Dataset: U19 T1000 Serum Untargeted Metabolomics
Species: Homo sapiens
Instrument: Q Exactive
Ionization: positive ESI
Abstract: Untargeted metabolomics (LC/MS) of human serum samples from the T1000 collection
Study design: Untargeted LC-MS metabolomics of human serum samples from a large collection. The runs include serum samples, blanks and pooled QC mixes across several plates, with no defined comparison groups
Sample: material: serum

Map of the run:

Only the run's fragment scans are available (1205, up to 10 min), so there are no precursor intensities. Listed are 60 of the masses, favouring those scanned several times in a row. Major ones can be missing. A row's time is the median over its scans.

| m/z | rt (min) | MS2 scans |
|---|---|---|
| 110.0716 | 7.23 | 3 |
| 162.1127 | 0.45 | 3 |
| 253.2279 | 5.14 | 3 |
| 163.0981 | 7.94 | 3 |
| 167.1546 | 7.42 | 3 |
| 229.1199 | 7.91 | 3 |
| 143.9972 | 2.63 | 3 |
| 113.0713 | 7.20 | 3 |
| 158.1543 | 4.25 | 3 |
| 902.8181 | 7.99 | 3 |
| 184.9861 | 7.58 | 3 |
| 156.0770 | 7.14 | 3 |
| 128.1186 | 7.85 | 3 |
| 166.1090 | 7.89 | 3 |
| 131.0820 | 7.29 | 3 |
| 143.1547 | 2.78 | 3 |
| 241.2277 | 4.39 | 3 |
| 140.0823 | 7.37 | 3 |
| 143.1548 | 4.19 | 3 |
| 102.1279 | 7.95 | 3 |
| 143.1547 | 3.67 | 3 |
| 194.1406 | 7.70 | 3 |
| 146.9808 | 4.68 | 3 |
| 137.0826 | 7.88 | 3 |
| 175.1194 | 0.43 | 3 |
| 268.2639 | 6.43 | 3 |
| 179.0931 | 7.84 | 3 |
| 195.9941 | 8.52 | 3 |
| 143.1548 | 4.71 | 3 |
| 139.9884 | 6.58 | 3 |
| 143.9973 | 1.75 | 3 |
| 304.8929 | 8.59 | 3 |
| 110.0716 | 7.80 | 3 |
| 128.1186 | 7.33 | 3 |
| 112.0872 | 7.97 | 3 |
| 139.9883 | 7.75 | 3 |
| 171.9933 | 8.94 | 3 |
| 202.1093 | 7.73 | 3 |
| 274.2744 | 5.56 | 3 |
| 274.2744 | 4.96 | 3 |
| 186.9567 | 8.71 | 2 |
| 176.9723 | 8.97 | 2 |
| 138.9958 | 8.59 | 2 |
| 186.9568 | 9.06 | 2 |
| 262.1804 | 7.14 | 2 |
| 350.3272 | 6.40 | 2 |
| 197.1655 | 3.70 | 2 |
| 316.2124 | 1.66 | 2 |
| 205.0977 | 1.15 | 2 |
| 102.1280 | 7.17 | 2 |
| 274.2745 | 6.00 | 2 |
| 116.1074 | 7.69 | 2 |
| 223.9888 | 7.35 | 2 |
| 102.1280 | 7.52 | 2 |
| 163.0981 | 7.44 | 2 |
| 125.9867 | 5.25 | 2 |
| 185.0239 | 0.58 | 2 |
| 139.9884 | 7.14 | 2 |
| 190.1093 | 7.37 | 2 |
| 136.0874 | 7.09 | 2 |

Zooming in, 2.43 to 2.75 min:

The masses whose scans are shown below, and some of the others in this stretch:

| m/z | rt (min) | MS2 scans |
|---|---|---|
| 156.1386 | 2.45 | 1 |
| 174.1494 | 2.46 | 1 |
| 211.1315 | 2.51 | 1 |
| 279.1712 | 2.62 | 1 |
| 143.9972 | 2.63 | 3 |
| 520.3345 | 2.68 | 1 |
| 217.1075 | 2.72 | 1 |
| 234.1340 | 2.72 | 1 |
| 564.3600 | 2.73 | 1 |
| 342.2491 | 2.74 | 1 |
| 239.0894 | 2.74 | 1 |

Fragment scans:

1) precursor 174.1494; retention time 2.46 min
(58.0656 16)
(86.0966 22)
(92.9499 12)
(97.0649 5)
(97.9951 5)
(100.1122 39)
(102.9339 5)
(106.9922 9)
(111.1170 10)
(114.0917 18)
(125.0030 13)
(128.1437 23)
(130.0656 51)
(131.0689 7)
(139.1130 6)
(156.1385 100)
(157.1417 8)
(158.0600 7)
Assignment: The ion is C9H20NO2+.
Annotated peaks: 156.1385 = C9H18NO+ loss of H2O | 139.1130 = C9H15O+ loss of H2O + NH3 | 128.1437 = C8H18N+ loss of CH2O2 | 114.0917 = C6H12NO+ loss of C3H8O | 111.1170 = C8H15+ loss of CH5NO2 | 100.1122 = C6H14N+ loss of C3H6O2 | 97.0649 = C6H9O+ | 86.0966 = C5H12N+ loss of C4H8O2 | 58.0656 = C3H8N+

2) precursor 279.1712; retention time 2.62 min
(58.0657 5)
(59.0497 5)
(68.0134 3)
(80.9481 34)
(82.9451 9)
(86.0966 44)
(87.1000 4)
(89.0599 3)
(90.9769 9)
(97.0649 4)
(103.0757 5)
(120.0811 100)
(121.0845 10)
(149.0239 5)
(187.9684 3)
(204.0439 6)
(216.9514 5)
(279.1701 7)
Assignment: Ion C15H23N2O3+, likely [M+H]+ of C15H22N2O3; structure open.
Annotated peaks: 279.1701 = C15H23N2O3+ precursor | 149.0239 = C8H5O3+ | 120.0811 = C8H10N+ | 103.0757 = C5H11O2+ | 86.0966 = C5H12N+ | 59.0497 = C3H7O+ | 58.0657 = C3H8N+

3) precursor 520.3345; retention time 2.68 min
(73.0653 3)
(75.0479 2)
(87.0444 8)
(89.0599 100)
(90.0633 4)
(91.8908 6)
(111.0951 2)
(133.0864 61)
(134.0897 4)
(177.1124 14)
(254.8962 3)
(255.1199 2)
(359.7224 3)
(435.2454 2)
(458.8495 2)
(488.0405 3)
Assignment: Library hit: undecaethylene glycol; C22H46O12; [M+NH4]+; C(COCCOCCOCCOCCOCCOCCO)OCCOCCOCCOCCO.
Annotated peaks: 177.1124 = C8H17O4+ from *CCOCCOCCOCCO | 133.0864 = C6H13O3+ from *CCOCCOCCO | 89.0599 = C4H9O2+ from *CCOCCO | 87.0444 = C4H7O2+ | 73.0653 = C4H9O+

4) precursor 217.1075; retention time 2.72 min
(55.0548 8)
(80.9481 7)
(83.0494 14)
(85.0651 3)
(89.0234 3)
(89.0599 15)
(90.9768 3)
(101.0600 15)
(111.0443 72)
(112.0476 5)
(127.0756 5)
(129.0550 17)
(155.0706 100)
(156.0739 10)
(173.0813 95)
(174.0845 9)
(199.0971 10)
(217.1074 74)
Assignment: The ion is C10H17O5+.
Annotated peaks: 217.1074 = C10H17O5+ precursor | 199.0971 = C10H15O4+ loss of H2O | 173.0813 = C8H13O4+ loss of C2H4O | 155.0706 = C8H11O3+ loss of C2H6O2 | 129.0550 = C6H9O3+ loss of C4H8O2 | 127.0756 = C7H11O2+ loss of C3H6O3 | 111.0443 = C6H7O2+ | 101.0600 = C5H9O2+ | 89.0599 = C4H9O2+ | 83.0494 = C5H7O+ | 55.0548 = C4H7+

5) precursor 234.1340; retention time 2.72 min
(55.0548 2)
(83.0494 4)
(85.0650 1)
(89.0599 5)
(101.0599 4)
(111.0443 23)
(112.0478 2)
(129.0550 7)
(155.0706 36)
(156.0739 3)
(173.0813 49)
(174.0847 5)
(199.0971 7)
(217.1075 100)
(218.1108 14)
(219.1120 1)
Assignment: The ion is C10H20NO5+.
Annotated peaks: 217.1075 = C10H17O5+ loss of NH3 | 199.0971 = C10H15O4+ loss of H2O + NH3 | 173.0813 = C8H13O4+ loss of C2H7NO | 155.0706 = C8H11O3+ | 129.0550 = C6H9O3+ | 111.0443 = C6H7O2+ | 101.0599 = C5H9O2+ | 89.0599 = C4H9O2+

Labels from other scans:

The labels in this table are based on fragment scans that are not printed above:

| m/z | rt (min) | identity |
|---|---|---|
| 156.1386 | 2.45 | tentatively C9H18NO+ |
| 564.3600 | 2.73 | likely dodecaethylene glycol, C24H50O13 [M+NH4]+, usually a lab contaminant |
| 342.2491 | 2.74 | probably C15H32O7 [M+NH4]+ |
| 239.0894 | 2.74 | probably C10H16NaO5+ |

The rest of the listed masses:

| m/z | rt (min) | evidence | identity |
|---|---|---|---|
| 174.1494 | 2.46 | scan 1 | C9H20NO2+ |
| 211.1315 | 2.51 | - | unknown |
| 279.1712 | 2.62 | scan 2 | probably C15H22N2O3 [M+H]+ |
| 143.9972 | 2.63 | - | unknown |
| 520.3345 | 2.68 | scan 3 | putatively undecaethylene glycol, C22H46O12 [M+NH4]+, usually a lab contaminant |
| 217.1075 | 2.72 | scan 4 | C10H17O5+ |
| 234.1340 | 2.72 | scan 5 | C10H20NO5+ |